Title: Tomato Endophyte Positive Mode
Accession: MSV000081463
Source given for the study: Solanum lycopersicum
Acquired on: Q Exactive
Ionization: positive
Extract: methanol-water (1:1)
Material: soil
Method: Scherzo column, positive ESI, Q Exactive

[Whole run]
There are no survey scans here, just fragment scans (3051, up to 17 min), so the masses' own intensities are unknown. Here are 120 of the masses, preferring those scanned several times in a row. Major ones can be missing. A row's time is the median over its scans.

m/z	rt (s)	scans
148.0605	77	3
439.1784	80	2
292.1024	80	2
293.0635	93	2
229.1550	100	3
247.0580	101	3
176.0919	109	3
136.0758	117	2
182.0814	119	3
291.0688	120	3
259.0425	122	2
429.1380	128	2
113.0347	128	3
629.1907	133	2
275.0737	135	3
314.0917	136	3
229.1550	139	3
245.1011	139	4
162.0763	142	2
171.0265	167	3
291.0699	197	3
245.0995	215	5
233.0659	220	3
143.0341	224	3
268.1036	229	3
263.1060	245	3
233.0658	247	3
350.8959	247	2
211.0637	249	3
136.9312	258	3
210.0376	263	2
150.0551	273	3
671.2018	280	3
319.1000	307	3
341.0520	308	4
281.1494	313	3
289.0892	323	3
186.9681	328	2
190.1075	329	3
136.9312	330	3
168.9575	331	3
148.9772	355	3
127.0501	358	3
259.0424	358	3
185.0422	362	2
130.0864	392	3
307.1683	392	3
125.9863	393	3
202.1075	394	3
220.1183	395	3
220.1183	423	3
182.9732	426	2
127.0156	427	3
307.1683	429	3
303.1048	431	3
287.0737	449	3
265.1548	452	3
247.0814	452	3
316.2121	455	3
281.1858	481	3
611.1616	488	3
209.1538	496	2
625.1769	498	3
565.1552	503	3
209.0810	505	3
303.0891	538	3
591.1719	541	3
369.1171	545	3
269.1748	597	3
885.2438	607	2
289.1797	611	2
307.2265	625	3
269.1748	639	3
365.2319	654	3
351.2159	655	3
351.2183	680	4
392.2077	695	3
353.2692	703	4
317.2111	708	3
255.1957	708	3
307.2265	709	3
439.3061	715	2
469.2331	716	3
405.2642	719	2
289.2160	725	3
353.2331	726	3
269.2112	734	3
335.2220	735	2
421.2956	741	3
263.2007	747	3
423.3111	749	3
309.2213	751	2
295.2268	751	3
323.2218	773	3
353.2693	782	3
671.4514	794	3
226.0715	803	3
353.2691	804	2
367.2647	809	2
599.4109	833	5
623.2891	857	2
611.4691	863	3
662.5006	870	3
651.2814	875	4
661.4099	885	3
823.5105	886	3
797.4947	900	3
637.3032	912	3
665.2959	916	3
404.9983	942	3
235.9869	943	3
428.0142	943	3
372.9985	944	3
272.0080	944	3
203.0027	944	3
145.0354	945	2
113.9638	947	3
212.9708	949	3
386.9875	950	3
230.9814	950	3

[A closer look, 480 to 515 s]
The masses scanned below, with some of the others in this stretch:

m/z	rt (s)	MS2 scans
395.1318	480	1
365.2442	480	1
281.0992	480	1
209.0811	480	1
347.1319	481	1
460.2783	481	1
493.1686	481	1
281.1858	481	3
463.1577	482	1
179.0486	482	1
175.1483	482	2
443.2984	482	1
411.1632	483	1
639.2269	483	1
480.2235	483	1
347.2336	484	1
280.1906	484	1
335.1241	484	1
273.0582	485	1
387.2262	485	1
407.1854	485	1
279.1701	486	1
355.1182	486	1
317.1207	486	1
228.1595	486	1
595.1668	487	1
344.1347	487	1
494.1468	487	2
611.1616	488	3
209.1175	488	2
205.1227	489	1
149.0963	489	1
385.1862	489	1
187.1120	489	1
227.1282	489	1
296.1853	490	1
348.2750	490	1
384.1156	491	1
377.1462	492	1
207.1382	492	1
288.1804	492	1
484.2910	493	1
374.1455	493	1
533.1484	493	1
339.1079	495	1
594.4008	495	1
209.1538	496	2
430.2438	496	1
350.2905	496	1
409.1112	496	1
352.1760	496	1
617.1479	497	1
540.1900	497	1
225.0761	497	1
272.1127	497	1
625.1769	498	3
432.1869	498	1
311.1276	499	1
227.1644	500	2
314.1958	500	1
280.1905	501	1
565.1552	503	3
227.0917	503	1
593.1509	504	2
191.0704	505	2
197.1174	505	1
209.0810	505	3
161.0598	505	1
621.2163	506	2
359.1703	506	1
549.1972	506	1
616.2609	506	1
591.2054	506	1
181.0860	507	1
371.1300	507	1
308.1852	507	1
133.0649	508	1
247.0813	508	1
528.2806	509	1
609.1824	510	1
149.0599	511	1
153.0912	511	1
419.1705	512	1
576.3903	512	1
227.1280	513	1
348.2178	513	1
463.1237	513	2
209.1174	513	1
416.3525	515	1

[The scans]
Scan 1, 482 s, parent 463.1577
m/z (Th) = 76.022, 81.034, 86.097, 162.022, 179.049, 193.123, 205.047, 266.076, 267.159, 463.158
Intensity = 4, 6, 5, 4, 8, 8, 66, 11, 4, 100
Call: Ion C21H28NaO10+, likely [M+Na]+ of C21H28O10; structure open.
Annotated peaks:
m/z 81.034 C5H5O+
m/z 179.049 C13H7O+
m/z 193.123 C12H17O2+
m/z 205.047 C9H10NaO4+
m/z 266.076 C11H15NaO6+•
m/z 267.159 C15H23O4+
m/z 463.158 C21H28NaO10+ precursor
Possible structures for C21H28O10 [M+Na]+ (probability):
COc1cc(C(O)C(CO)Oc2c(OC)cc(C(O)C(O)CO)cc2OC)ccc1O: 0.39
not listed: 0.61

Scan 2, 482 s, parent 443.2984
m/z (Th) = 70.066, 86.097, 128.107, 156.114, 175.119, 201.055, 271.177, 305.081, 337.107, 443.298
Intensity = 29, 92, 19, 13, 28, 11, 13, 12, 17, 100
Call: Ion C20H39N6O5+, likely [M+H]+ of C20H38N6O5; structure open.
Annotated peaks:
m/z 70.066 C4H8N+
m/z 86.097 C5H12N+
m/z 128.107 C7H14NO+
m/z 156.114 C7H14N3O+
m/z 175.119 C6H15N4O2+
m/z 201.055 C12H9O3+
m/z 271.177 C12H23N4O3+
m/z 443.298 C20H39N6O5+ precursor

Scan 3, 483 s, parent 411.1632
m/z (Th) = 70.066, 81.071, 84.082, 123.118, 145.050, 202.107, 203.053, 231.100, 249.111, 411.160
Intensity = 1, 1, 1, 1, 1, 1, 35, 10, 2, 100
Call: Losses from the precursor: C6H12O6 to 231.100. Formula: undetermined. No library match.

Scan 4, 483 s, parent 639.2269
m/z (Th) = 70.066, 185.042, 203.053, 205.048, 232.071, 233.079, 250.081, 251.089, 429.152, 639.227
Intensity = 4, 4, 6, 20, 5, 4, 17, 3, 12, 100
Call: By mass alone: 70.066 C4H8N+. Commonly read as 70.066 (proline immonium), though other structures fit. Formula: undetermined. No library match.

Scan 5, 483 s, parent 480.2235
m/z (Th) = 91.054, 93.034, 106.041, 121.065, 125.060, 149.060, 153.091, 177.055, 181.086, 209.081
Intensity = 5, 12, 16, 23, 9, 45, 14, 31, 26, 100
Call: Ion C24H34NO9+, likely [M+NH4]+ of C24H30O9; structure open.
Annotated peaks:
m/z 91.054 C7H7+
m/z 93.034 C6H5O+
m/z 106.041 C7H6O+•
m/z 121.065 C8H9O+
m/z 125.060 C7H9O2+
m/z 149.060 C9H9O2+
m/z 153.091 C9H13O2+
m/z 177.055 C10H9O3+
m/z 181.086 C10H13O3+
m/z 209.081 C11H13O4+

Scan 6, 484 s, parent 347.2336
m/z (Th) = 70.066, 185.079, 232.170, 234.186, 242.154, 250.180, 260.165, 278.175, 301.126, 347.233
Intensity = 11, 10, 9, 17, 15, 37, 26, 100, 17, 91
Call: Ion formula probably C20H31N2O3+. This ion alone may not settle the call.
Annotated peaks:
m/z 70.066 C4H8N+
m/z 232.170 C15H22NO+
m/z 234.186 C15H24NO+
m/z 242.154 C16H20NO+
m/z 250.180 C15H24NO2+ (loss of C5H7NO)
m/z 260.165 C16H22NO2+ (loss of C4H9NO)
m/z 278.175 C16H24NO3+ (loss of C4H7N)
m/z 347.233 C20H31N2O3+ precursor

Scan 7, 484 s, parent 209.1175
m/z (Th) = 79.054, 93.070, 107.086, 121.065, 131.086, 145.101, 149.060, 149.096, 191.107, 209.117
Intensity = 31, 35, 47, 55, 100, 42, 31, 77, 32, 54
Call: [M+H-H2O]+ of C12H18O4; a weak lead is 12-hydroxyjasmonic acid, O=C(O)CC1CCC(=O)C1CC=CCCO or something close to it.
Annotated peaks:
m/z 79.054 C6H7+
m/z 93.070 C7H9+
m/z 107.086 C8H11+
m/z 121.065 C8H9O+ (loss of C4H8O2)
m/z 131.086 C10H11+ (loss of C2H6O3)
m/z 145.101 C11H13+ (loss of CH2O2 + H2O)
m/z 149.060 C9H9O2+ (loss of C3H8O)
m/z 149.096 C10H13O+ (loss of C2H4O2)
m/z 191.107 C12H15O2+ (loss of H2O)
m/z 209.117 C12H17O3+ precursor
Possible structures for C12H18O4 [M+H-H2O]+ (probability):
12-hydroxyjasmonic acid, O=C(O)CC1CCC(=O)C1CC=CCCO: 0.23
4'-hydroxyjasmonic acid, CC(O)C=CCC1C(=O)CCC1CC(=O)O: 0.06
not listed: 0.71

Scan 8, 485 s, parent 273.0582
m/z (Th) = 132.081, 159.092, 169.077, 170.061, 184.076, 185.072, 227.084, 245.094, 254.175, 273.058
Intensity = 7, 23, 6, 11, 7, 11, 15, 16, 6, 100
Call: Formula: undetermined. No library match.

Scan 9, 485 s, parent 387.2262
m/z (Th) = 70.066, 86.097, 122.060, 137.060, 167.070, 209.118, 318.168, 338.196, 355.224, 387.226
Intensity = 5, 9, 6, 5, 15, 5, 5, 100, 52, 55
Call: Ion formula probably C20H32N2NaO4+. This ion alone may not settle the call.
Annotated peaks:
m/z 70.066 C4H8N+
m/z 86.097 C5H12N+
m/z 122.060 C7H8NO+
m/z 137.060 C8H9O2+
m/z 167.070 C9H11O3+
m/z 209.118 C12H17O3+
m/z 318.168 C16H25NNaO4+ (loss of C4H7N)
m/z 387.226 C20H32N2NaO4+ precursor

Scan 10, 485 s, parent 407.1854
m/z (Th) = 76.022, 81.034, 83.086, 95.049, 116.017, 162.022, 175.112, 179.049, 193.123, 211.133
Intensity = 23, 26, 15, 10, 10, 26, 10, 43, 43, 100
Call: Ion formula probably C17H31N2O7S+.
Annotated peaks:
m/z 76.022 C2H6NS+
m/z 81.034 C5H5O+
m/z 83.086 C6H11+
m/z 95.049 C6H7O+
m/z 116.017 C4H6NOS+
m/z 162.022 C5H8NO3S+
m/z 175.112 C12H15O+
m/z 193.123 C12H17O2+
m/z 211.133 C12H19O3+

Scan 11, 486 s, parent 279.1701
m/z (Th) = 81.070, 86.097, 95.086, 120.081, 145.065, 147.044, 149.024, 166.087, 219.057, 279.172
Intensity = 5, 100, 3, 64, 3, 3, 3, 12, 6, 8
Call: C15H22N2O3, [M+H]+: H-Leu-Phe-OH or an isomer (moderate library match). CC(C)CC(N)C(=O)NC(Cc1ccccc1)C(=O)O. (Organic acids and derivatives / Carboxylic acids and derivatives).
Annotated peaks:
m/z 81.070 C6H9+
m/z 86.097 C5H12N+
m/z 95.086 C7H11+
m/z 120.081 C8H10N+
m/z 149.024 C8H5O3+
m/z 166.087 C9H12NO2+
m/z 279.172 C15H23N2O3+ precursor

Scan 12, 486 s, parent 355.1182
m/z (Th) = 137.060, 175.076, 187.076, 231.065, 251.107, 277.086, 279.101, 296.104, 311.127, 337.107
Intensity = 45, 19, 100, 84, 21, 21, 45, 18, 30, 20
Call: The ion is C20H19O6+.
Annotated peaks:
m/z 137.060 C8H9O2+
m/z 175.076 C11H11O2+
m/z 187.076 C12H11O2+
m/z 231.065 C13H11O4+
m/z 251.107 C17H15O2+
m/z 277.086 C18H13O3+ (loss of C2H6O3)
m/z 279.101 C18H15O3+ (loss of C2H4O3)
m/z 296.104 C18H16O4+•
m/z 311.127 C19H19O4+ (loss of CO2)
m/z 337.107 C20H17O5+ (loss of H2O)

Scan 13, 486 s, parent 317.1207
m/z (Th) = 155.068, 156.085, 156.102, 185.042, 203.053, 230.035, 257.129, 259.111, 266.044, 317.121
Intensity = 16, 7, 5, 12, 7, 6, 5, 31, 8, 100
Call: Ion C12H22NaO8+, likely [M+Na]+ of C12H22O8; structure open.

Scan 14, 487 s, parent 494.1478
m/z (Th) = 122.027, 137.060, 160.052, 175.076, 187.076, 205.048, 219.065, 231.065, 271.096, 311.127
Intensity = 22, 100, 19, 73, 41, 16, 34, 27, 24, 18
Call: Ion formula probably C23H28NO9S+. A better scan would help confirm this.
Annotated peaks:
m/z 122.027 C3H8NO2S+
m/z 137.060 C8H9O2+
m/z 160.052 C10H8O2+•
m/z 175.076 C11H11O2+
m/z 187.076 C12H11O2+
m/z 219.065 C12H11O4+
m/z 231.065 C13H11O4+
m/z 271.096 C16H15O4+
m/z 311.127 C19H19O4+

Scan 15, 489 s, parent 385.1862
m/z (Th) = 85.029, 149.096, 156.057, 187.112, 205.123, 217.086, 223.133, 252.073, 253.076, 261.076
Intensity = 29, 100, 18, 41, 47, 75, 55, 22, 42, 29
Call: Ion C19H29O8+, likely [M+H]+ of C19H28O8; structure open.
Annotated peaks:
m/z 85.029 C4H5O2+
m/z 149.096 C10H13O+
m/z 156.057 C11H8O+•
m/z 187.112 C13H15O+
m/z 205.123 C13H17O2+
m/z 223.133 C13H19O3+

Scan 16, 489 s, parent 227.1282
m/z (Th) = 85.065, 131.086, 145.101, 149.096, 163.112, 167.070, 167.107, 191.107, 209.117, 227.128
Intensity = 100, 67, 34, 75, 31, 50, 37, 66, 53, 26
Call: Comes out with scan 7, and together they fit one molecule, C12H18O4, as [M+H-H2O]+ there and [M+H]+ here. Formula C12H18O4, ion [M+H]+. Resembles 12-hydroxyjasmonic acid (O=C(O)CC1CCC(=O)C1CC=CCCO) but not peak for peak; possibly an isomer. Belongs to Lipids and lipid-like molecules / Fatty Acyls.
Annotated peaks:
m/z 85.065 C5H9O+
m/z 131.086 C10H11+
m/z 145.101 C11H13+
m/z 149.096 C10H13O+ (loss of C2H6O3)
m/z 163.112 C11H15O+ (loss of CH2O2 + H2O)
m/z 167.070 C9H11O3+ (loss of C3H8O)
m/z 167.107 C10H15O2+ (loss of C2H4O2)
m/z 191.107 C12H15O2+ (loss of 2 H2O)
m/z 209.117 C12H17O3+ (loss of H2O)
m/z 227.128 C12H19O4+ precursor

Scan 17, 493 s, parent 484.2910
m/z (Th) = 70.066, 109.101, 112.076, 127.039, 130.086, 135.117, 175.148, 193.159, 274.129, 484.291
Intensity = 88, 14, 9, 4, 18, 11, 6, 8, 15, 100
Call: Ion formula probably C25H42NO8+.
Annotated peaks:
m/z 70.066 C4H8N+
m/z 109.101 C8H13+
m/z 112.076 C6H10NO+
m/z 127.039 C6H7O3+
m/z 130.086 C6H12NO2+
m/z 135.117 C10H15+
m/z 175.148 C13H19+
m/z 193.159 C13H21O+
m/z 274.129 C12H20NO6+
m/z 484.291 C25H42NO8+ precursor

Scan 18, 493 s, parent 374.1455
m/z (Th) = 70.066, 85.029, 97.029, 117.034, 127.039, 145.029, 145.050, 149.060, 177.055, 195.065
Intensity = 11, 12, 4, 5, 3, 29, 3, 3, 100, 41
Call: [M+NH4]+ of C16H20O9; a weak lead is COc1cc(C=CC(=O)O)ccc1OC1OC(CO)C(O)C(O)C1O or something close to it. Class: Organooxygen compounds.
Annotated peaks:
m/z 85.029 C4H5O2+
m/z 117.034 C8H5O+
m/z 145.029 C9H5O2+
m/z 177.055 C10H9O3+
m/z 195.065 C10H11O4+

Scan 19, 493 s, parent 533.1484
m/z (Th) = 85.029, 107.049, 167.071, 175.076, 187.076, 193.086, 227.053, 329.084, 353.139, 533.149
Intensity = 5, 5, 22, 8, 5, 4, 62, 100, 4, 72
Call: Ion C20H30NaO15+, likely [M+Na]+ of C20H30O15; structure open. Class: Carboxylic acids and derivatives.
Annotated peaks:
m/z 85.029 C4H5O2+
m/z 107.049 C7H7O+
m/z 167.071 C9H11O3+
m/z 175.076 C11H11O2+
m/z 187.076 C12H11O2+
m/z 227.053 C8H12NaO6+
m/z 329.084 C12H18NaO9+
m/z 533.149 C20H30NaO15+ precursor
Possible structures for C20H30O15 [M+Na]+ (probability):
CC(=O)OCC1OC(OC2(COC(C)=O)OC(CO)C(O)C2O)C(OC(C)=O)C(O)C1OC(C)=O: 0.10
CC(=O)OCC1OC(OC2(COC(C)=O)OC(CO)C(O)C2O)C(OC(C)=O)C(OC(C)=O)C1O: 0.10
not listed: 0.80

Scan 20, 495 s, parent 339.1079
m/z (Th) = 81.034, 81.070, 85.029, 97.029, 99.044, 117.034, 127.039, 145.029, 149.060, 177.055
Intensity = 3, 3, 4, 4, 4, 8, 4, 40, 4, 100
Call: [M+H-H2O]+ of C16H20O9; a weak lead is HY-N2723, COc1cc(C=CC(=O)OCC2OC(O)C(O)C(O)C2O)ccc1O or something close to it. Class: Cinnamic acids and derivatives.
Annotated peaks:
m/z 99.044 C5H7O2+
m/z 117.034 C8H5O+
m/z 145.029 C9H5O2+
m/z 177.055 C10H9O3+
Possible structures for C16H20O9 [M+H-H2O]+ (probability):
HY-N2723, COc1cc(C=CC(=O)OCC2OC(O)C(O)C(O)C2O)ccc1O: 0.17
Feruloyl Hexoside, COc1cc(C=CC(=O)OC2OC(CO)C(O)C(O)C2O)ccc1O: 0.14
not listed: 0.69

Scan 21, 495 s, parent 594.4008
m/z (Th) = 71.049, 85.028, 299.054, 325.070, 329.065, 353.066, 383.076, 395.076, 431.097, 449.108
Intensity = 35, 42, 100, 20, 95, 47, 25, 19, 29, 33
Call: Ion formula probably C33H56NO8+. A better scan would help confirm this. Much of the strong signal is not assigned to this ion.

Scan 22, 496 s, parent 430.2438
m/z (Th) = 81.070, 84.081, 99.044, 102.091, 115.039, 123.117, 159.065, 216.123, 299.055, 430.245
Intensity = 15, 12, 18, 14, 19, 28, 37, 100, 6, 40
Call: Likely COC(=O)CCC(=O)OCCN1C(C)(C)CC(OC(=O)CCC(=O)OC)CC1(C)C (C21H35NO8, [M+H]+). Class: Carboxylic acids and derivatives.
Annotated peaks:
m/z 81.070 C6H9+
m/z 84.081 C5H10N+ tetrahydropyridinium (piperidine type)
m/z 99.044 C5H7O2+
m/z 102.091 C5H12NO+
m/z 115.039 C5H7O3+ (piece *C(=O)CCC(=O)OC)
m/z 123.117 C9H15+
m/z 159.065 C7H11O4+ (piece *CCOC(=O)CCC(=O)OC)
m/z 216.123 C10H18NO4+
m/z 430.245 C21H36NO8+ precursor
Possible structures for C21H35NO8 [M+H]+ (probability):
COC(=O)CCC(=O)OCCN1C(C)(C)CC(OC(=O)CCC(=O)OC)CC1(C)C: 0.77
not listed: 0.23

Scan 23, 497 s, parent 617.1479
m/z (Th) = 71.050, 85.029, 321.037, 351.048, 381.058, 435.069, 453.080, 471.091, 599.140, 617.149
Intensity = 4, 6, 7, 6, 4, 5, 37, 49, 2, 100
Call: [M+Na]+ of C27H30O15; probably 2''-O-rhamnosylisoorietin, CC1OC(OC2C(c3c(O)cc4oc(-c5ccc(O)c(O)c5)cc(=O)c4c3O)OC(CO)C(O)C2O)C(O)C(O)C1O or a near isomer.
Annotated peaks:
m/z 71.050 C4H7O+
m/z 85.029 C4H5O2+
m/z 321.037 C16H10NaO6+
m/z 351.048 C17H12NaO7+
m/z 381.058 C18H14NaO8+
m/z 435.069 C21H16NaO9+
m/z 453.080 C21H18NaO10+
m/z 471.091 C21H20NaO11+
m/z 599.140 C27H28NaO14+ (loss of H2O)
m/z 617.149 C27H30NaO15+ precursor
Possible structures for C27H30O15 [M+Na]+ (probability):
2''-O-rhamnosylisoorietin, CC1OC(OC2C(c3c(O)cc4oc(-c5ccc(O)c(O)c5)cc(=O)c4c3O)OC(CO)C(O)C2O)C(O)C(O)C1O: 0.26
Orientin 2''-O-rhamnoside, CC1OC(OC2C(c3c(O)cc(O)c4c(=O)cc(-c5ccc(O)c(O)c5)oc34)OC(CO)C(O)C2O)C(O)C(O)C1O: 0.06
CC1OC(OC2C(c3c(O)cc(O)c4c(=O)c(O)c(-c5ccc(O)cc5)oc34)OC(CO)C(O)C2O)C(O)C(O)C1O: 0.03
not listed: 0.65

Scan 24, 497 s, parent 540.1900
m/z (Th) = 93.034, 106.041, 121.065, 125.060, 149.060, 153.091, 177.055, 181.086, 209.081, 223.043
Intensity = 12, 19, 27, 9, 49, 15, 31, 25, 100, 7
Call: By mass alone: 125.060 C7H9O2+, 121.065 C8H9O+, 93.034 C6H5O+. Ranked ion formulas (unconfirmed): C25H34NO10S+, score 0.37; C19H35NNaO15+, score 0.17. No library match.

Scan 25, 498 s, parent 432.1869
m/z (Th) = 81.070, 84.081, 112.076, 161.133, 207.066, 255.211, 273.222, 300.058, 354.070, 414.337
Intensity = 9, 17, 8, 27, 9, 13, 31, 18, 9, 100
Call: By mass alone: 161.133 C12H17+, 112.076 C6H10NO+, 84.081 C5H10N+, 81.070 C6H9+. Commonly read as 84.081 (lysine or pipecolate immonium), though other structures fit. Formula: undetermined. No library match.

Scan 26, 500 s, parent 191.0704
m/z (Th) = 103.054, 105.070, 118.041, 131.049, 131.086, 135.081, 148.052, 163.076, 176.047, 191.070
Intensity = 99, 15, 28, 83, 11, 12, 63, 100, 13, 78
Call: The ion is C11H11O3+.
Annotated peaks:
m/z 103.054 C8H7+ (loss of C3H4O3)
m/z 105.070 C8H9+ (loss of C3H2O3)
m/z 118.041 C8H6O+•
m/z 131.049 C9H7O+ (loss of C2H4O2)
m/z 135.081 C9H11O+ (loss of C2O2)
m/z 148.052 C9H8O2+•
m/z 163.076 C10H11O2+ (loss of CO)
m/z 176.047 C10H8O3+•
m/z 191.070 C11H11O3+ precursor

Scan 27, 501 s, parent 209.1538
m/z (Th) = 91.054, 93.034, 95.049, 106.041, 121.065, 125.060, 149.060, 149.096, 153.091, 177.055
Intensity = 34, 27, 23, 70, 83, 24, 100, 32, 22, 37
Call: Ion C13H21O2+, likely [M+H]+ of C13H20O2; structure open.
Annotated peaks:
m/z 91.054 C7H7+
m/z 93.034 C6H5O+
m/z 95.049 C6H7O+
m/z 106.041 C7H6O+•
m/z 121.065 C8H9O+ (loss of C5H12O)
m/z 125.060 C7H9O2+ (loss of C6H12)
m/z 149.096 C10H13O+ (loss of C3H8O)
m/z 153.091 C9H13O2+ (loss of C4H8)
Possible structures for C13H20O2 [M+H]+ (probability):
CC(=O)C=CC12OC1(C)CCCC2(C)C: 0.10
hydroxy-beta-ionone, CC(=O)C=CC1=C(C)CC(O)CC1(C)C: 0.06
not listed: 0.84

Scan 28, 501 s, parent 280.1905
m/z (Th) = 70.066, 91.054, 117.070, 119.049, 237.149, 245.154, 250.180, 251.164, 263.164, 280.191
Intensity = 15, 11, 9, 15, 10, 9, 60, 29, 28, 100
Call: The ion is C16H26NO3+.
Annotated peaks:
m/z 70.066 C4H8N+
m/z 91.054 C7H7+
m/z 117.070 C9H9+
m/z 119.049 C8H7O+
m/z 237.149 C14H21O3+ (loss of C2H5N)
m/z 245.154 C16H21O2+ (loss of H2O + NH3)
m/z 250.180 C15H24NO2+ (loss of CH2O)
m/z 251.164 C15H23O3+ (loss of CH3N)
m/z 263.164 C16H23O3+ (loss of NH3)
m/z 280.191 C16H26NO3+ precursor

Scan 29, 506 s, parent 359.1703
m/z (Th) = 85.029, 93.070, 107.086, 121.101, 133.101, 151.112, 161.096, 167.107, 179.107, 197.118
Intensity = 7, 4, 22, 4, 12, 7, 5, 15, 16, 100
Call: Ion C17H27O8+, likely [M+H]+ of C17H26O8; structure open.
Annotated peaks:
m/z 85.029 C4H5O2+
m/z 107.086 C8H11+
m/z 121.101 C9H13+
m/z 133.101 C10H13+
m/z 151.112 C10H15O+
m/z 161.096 C11H13O+
m/z 167.107 C10H15O2+
m/z 179.107 C11H15O2+
m/z 197.118 C11H17O3+

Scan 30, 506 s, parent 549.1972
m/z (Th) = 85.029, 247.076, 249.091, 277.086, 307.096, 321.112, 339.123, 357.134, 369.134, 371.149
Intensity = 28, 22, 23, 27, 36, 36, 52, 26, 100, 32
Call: The ion is C27H33O12+.
Annotated peaks:
m/z 85.029 C4H5O2+
m/z 247.076 C17H11O2+
m/z 249.091 C17H13O2+
m/z 277.086 C18H13O3+
m/z 307.096 C19H15O4+
m/z 321.112 C20H17O4+
m/z 339.123 C20H19O5+
m/z 357.134 C20H21O6+
m/z 369.134 C21H21O6+
m/z 371.149 C21H23O6+

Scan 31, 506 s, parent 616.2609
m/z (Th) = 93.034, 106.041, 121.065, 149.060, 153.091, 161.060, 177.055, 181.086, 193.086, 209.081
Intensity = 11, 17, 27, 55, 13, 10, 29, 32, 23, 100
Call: [M+NH4]+ of C28H38O14; a weak lead is COc1cc(C=CCO)cc(OC)c1OC(CO)C(O)c1cc(OC)c(OC2OC(CO)C(O)C(O)C2O)c(OC)c1 or something close to it. Class: Lignan glycosides.
Annotated peaks:
m/z 93.034 C6H5O+
m/z 106.041 C7H6O+•
m/z 121.065 C8H9O+
m/z 149.060 C9H9O2+
m/z 153.091 C9H13O2+
m/z 161.060 C10H9O2+
m/z 177.055 C10H9O3+
m/z 181.086 C10H13O3+
m/z 193.086 C11H13O3+
m/z 209.081 C11H13O4+
Possible structures for C28H38O14 [M+NH4]+ (probability):
COc1cc(C=CCO)cc(OC)c1OC(CO)C(O)c1cc(OC)c(OC2OC(CO)C(O)C(O)C2O)c(OC)c1: 0.11
COc1cc(C(O)C(COC2OC(CO)C(O)C(O)C2O)Oc2c(OC)cc(C=CCO)cc2OC)cc(OC)c1O: 0.09
COc1cc(C(O)C(CO)Oc2c(OC)cc(C=CCOC3OC(CO)C(O)C(O)C3O)cc2OC)cc(OC)c1O: 0.04
COc1cc(C(O)C(COC2C(O)OC(CO)C(O)C2O)Oc2c(OC)cc(C=CCO)cc2OC)cc(OC)c1O: 0.03
not listed: 0.73

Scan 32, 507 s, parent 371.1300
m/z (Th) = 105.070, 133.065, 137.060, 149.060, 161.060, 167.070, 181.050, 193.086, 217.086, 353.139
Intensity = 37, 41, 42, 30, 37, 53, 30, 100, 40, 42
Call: By mass alone: 105.070 C8H9+. Ranked ion formulas (unconfirmed): C21H20FO5+, score 0.30. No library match.

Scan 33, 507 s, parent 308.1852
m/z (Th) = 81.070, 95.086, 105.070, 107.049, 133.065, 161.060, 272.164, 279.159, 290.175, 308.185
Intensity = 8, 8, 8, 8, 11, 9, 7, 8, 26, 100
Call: The ion is C17H26NO4+.
Annotated peaks:
m/z 81.070 C6H9+
m/z 95.086 C7H11+
m/z 105.070 C8H9+
m/z 107.049 C7H7O+
m/z 133.065 C9H9O+
m/z 161.060 C10H9O2+
m/z 272.164 C17H22NO2+ (loss of 2 H2O)
m/z 279.159 C16H23O4+ (loss of CH3N)
m/z 290.175 C17H24NO3+ (loss of H2O)
m/z 308.185 C17H26NO4+ precursor

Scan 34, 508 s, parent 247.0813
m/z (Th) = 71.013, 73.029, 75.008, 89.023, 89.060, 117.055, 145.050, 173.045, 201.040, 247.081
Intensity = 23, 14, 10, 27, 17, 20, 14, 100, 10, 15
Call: Ion C10H15O7+, likely [M+H]+ of C10H14O7; structure open.
Annotated peaks:
m/z 71.013 C3H3O2+
m/z 73.029 C3H5O2+
m/z 75.008 C2H3O3+
m/z 89.023 C3H5O3+
m/z 89.060 C4H9O2+
m/z 117.055 C5H9O3+
m/z 145.050 C6H9O4+
m/z 173.045 C7H9O5+ (loss of C3H6O2)
m/z 201.040 C8H9O6+ (loss of C2H6O)
m/z 247.081 C10H15O7+ precursor
Possible structures for C10H14O7 [M+H]+ (probability):
diethyl 5-oxo-1,4-dioxane-2,3-dicarboxylate, CCOC(=O)C1OCC(=O)OC1C(=O)OCC: 0.14
not listed: 0.86

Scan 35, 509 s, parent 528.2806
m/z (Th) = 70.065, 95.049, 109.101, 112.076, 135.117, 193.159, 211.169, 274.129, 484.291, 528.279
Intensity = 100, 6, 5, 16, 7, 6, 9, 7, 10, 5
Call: Losses from the precursor: CO2 to 484.291. Ranked ion formulas (unconfirmed): C26H42NO10+, score 0.83. Under C26H42NO10+: assigned product ions: 484.291 C25H42NO8+, 274.129 C12H20NO6+, 211.169 C13H23O2+, 193.159 C13H21O+, 135.117 C10H15+, 109.101 C8H13+, 95.049 C6H7O+. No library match.

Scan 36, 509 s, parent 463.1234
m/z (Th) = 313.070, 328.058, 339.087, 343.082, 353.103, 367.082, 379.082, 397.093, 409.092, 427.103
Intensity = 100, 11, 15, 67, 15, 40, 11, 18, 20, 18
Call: [M+H]+ of Isoscoparin (C22H22O11); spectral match. COc1cc(-c2cc(=O)c3c(O)c(C4OC(CO)C(O)C(O)C4O)c(O)cc3o2)ccc1O No standard was run, so an isomer is possible. (Flavonoids).
Annotated peaks:
m/z 313.070 C17H13O6+
m/z 328.058 C17H12O7+•
m/z 339.087 C19H15O6+
m/z 343.082 C18H15O7+
m/z 353.103 C20H17O6+
m/z 367.082 C20H15O7+
m/z 379.082 C21H15O7+
m/z 397.093 C21H17O8+
m/z 409.092 C22H17O8+ (loss of 3 H2O)
m/z 427.103 C22H19O9+ (loss of 2 H2O)

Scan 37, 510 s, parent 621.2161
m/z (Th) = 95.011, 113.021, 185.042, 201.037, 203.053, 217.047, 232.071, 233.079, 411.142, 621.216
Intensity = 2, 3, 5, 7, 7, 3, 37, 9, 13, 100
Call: Appears at about the same time as scan 31, and together they fit one molecule, C28H38O14, as [M+NH4]+ there and [M+Na]+ here. So this ion is probably C28H38NaO14+.
Annotated peaks:
m/z 95.011 C3H4NaO2+
m/z 113.021 C3H6NaO3+
m/z 185.042 C6H10NaO5+
m/z 201.037 C6H10NaO6+
m/z 203.053 C6H12NaO6+
m/z 217.047 C10H10NaO4+
m/z 232.071 C11H13NaO4+•
m/z 233.079 C11H14NaO4+
m/z 411.142 C21H24NaO7+
m/z 621.216 C28H38NaO14+ precursor
Possible structures for C28H38O14 [M+Na]+ (probability):
COc1cc(C(OC2OC(CO)C(O)C(O)C2O)C(CO)Oc2c(OC)cc(C=CCO)cc2OC)cc(OC)c1O: 0.49
COc1cc(C(O)C(COC2OC(CO)C(O)C(O)C2O)Oc2c(OC)cc(CC=CO)cc2OC)cc(OC)c1O: 0.10
COc1cc(C(O)C(COC2C(O)OC(CO)C(O)C2O)Oc2c(OC)cc(C=CCO)cc2OC)cc(OC)c1O: 0.04
not listed: 0.37

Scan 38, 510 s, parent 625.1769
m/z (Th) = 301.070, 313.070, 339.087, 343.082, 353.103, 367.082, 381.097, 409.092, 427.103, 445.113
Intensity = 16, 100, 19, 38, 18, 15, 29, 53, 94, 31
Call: The ion is C28H33O16+. Class: Flavonoids.
Annotated peaks:
m/z 301.070 C16H13O6+
m/z 313.070 C17H13O6+
m/z 339.087 C19H15O6+
m/z 343.082 C18H15O7+
m/z 353.103 C20H17O6+
m/z 367.082 C20H15O7+
m/z 381.097 C21H17O7+
m/z 427.103 C22H19O9+
m/z 445.113 C22H21O10+

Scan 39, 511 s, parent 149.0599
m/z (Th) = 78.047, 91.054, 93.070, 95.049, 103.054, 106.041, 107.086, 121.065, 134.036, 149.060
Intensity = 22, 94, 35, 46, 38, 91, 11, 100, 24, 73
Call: The ion is C9H9O2+.
Annotated peaks:
m/z 78.047 C6H6+•
m/z 91.054 C7H7+ (loss of C2H2O2)
m/z 93.070 C7H9+ (loss of C2O2)
m/z 95.049 C6H7O+ (loss of C3H2O)
m/z 103.054 C8H7+ (loss of CH2O2)
m/z 106.041 C7H6O+•
m/z 121.065 C8H9O+ (loss of CO)
m/z 134.036 C8H6O2+•
m/z 149.060 C9H9O2+ precursor

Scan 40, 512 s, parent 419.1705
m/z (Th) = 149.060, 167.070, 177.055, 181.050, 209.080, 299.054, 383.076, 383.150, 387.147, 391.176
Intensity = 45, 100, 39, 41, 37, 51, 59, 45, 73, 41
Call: Losses from the precursor: CO to 391.176, 2 H2O to 383.150. Formula: undetermined. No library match.

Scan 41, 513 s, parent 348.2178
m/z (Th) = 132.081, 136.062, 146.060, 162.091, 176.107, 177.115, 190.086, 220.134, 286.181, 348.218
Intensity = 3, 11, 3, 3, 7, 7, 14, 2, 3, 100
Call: Ion formula probably C20H30NO4+. A better scan would help confirm this.
Annotated peaks:
m/z 132.081 C9H10N+
m/z 146.060 C9H8NO+
m/z 162.091 C10H12NO+
m/z 176.107 C11H14NO+
m/z 190.086 C11H12NO2+
m/z 220.134 C13H18NO2+
m/z 286.181 C18H24NO2+ (loss of C2H6O2)
m/z 348.218 C20H30NO4+ precursor

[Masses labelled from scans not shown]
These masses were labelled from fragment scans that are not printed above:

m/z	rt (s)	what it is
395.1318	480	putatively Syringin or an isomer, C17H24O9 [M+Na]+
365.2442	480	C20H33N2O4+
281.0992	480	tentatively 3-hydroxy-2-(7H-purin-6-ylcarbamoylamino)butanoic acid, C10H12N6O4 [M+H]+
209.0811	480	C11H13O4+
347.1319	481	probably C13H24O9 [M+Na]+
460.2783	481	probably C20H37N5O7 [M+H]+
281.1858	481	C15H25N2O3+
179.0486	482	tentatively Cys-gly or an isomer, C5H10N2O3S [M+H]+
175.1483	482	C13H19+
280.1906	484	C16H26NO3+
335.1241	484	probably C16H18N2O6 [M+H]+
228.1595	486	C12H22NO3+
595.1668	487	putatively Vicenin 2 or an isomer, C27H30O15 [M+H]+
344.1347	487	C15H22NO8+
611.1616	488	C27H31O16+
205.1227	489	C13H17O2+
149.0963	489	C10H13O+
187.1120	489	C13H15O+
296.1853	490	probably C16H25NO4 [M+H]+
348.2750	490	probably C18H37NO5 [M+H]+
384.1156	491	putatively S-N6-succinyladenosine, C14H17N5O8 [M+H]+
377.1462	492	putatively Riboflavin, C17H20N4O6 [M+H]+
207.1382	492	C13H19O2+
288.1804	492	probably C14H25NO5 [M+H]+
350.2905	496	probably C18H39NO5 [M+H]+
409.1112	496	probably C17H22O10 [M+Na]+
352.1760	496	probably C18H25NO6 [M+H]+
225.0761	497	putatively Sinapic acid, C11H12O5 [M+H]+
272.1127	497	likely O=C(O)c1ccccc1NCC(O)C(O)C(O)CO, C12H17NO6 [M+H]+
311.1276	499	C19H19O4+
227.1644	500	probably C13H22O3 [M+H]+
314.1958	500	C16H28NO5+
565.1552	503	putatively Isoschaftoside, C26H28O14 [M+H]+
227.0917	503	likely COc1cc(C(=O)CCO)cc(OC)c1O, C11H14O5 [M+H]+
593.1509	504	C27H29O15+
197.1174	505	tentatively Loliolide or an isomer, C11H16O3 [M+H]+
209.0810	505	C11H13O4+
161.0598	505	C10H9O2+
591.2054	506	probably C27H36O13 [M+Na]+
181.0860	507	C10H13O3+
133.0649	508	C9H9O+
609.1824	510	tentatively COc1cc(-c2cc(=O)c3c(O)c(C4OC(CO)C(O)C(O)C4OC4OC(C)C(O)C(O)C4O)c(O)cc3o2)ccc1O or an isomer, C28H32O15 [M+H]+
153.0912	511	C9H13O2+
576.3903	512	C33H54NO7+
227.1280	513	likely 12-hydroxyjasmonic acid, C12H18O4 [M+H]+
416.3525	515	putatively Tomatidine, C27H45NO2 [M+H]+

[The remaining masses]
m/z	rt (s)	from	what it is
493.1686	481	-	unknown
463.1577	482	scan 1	probably C21H28O10 [M+Na]+
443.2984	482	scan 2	probably C20H38N6O5 [M+H]+
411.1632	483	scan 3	unknown
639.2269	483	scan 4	unknown
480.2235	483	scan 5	probably C24H30O9 [M+NH4]+
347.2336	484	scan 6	tentatively C20H31N2O3+
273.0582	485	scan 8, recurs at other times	unknown (perhaps background, or a peak's tail)
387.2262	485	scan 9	tentatively C20H32N2NaO4+
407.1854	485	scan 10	tentatively C17H31N2O7S+
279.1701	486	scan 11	tentatively H-Leu-Phe-OH or an isomer, C15H22N2O3 [M+H]+
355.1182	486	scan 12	C20H19O6+
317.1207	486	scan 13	probably C12H22O8 [M+Na]+
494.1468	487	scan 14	tentatively C23H28NO9S+
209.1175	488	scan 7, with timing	probably [M+H-H2O]+ of the molecule that gives 227.1282 (tentatively 12-hydroxyjasmonic acid or an isomer)
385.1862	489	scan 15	probably C19H28O8 [M+H]+
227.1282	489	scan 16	tentatively 12-hydroxyjasmonic acid or an isomer, C12H18O4 [M+H]+
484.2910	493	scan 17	tentatively C25H42NO8+
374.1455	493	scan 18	tentatively COc1cc(C=CC(=O)O)ccc1OC1OC(CO)C(O)C(O)C1O or an isomer, C16H20O9 [M+NH4]+
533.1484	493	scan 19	probably C20H30O15 [M+Na]+
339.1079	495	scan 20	tentatively HY-N2723 or an isomer, C16H20O9 [M+H-H2O]+
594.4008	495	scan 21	tentatively C33H56NO8+ (the spectrum may be mixed)
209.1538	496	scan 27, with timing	probably [M+H-H2O]+ of the molecule that gives 227.1644 (C13H22O3)
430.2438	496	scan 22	likely COC(=O)CCC(=O)OCCN1C(C)(C)CC(OC(=O)CCC(=O)OC)CC1(C)C, C21H35NO8 [M+H]+, usually a lab contaminant
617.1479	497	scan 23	likely 2''-O-rhamnosylisoorietin or an isomer, C27H30O15 [M+Na]+
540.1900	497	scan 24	unknown
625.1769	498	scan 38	C28H33O16+
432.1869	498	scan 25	unknown
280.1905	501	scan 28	C16H26NO3+
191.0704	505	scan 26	C11H11O3+
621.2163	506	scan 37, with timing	probably [M+Na]+ of the molecule that gives 616.2609 (C28H38O14)
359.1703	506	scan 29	probably C17H26O8 [M+H]+
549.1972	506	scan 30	C27H33O12+
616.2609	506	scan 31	tentatively COc1cc(C=CCO)cc(OC)c1OC(CO)C(O)c1cc(OC)c(OC2OC(CO)C(O)C(O)C2O)c(OC)c1 or an isomer, C28H38O14 [M+NH4]+
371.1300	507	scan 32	unknown
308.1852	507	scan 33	C17H26NO4+
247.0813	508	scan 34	probably C10H14O7 [M+H]+
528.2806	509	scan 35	unknown
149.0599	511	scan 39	C9H9O2+
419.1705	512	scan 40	unknown
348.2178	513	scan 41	tentatively C20H30NO4+
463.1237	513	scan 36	putatively Isoscoparin, C22H22O11 [M+H]+
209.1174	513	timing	probably [M+H-H2O]+ of the molecule that gives 227.1280 (likely 12-hydroxyjasmonic acid)

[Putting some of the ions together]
- At 489 s, 2 masses probably come from one molecule, tentatively 12-hydroxyjasmonic acid or an isomer (C12H18O4): 227.1282 [M+H]+ and 209.1175 [M+H-H2O]+.
- At 500 s, 2 masses probably come from one molecule, C13H22O3: 227.1644 [M+H]+ and 209.1538 [M+H-H2O]+.
- At 506 s, 2 masses probably come from one molecule, tentatively COc1cc(C=CCO)cc(OC)c1OC(CO)C(O)c1cc(OC)c(OC2OC(CO)C(O)C(O)C2O)c(OC)c1 or an isomer (C28H38O14): 616.2609 [M+NH4]+ and 621.2163 [M+Na]+.
- At 513 s, 2 masses probably come from one molecule, likely 12-hydroxyjasmonic acid (C12H18O4): 227.1280 [M+H]+ and 209.1174 [M+H-H2O]+.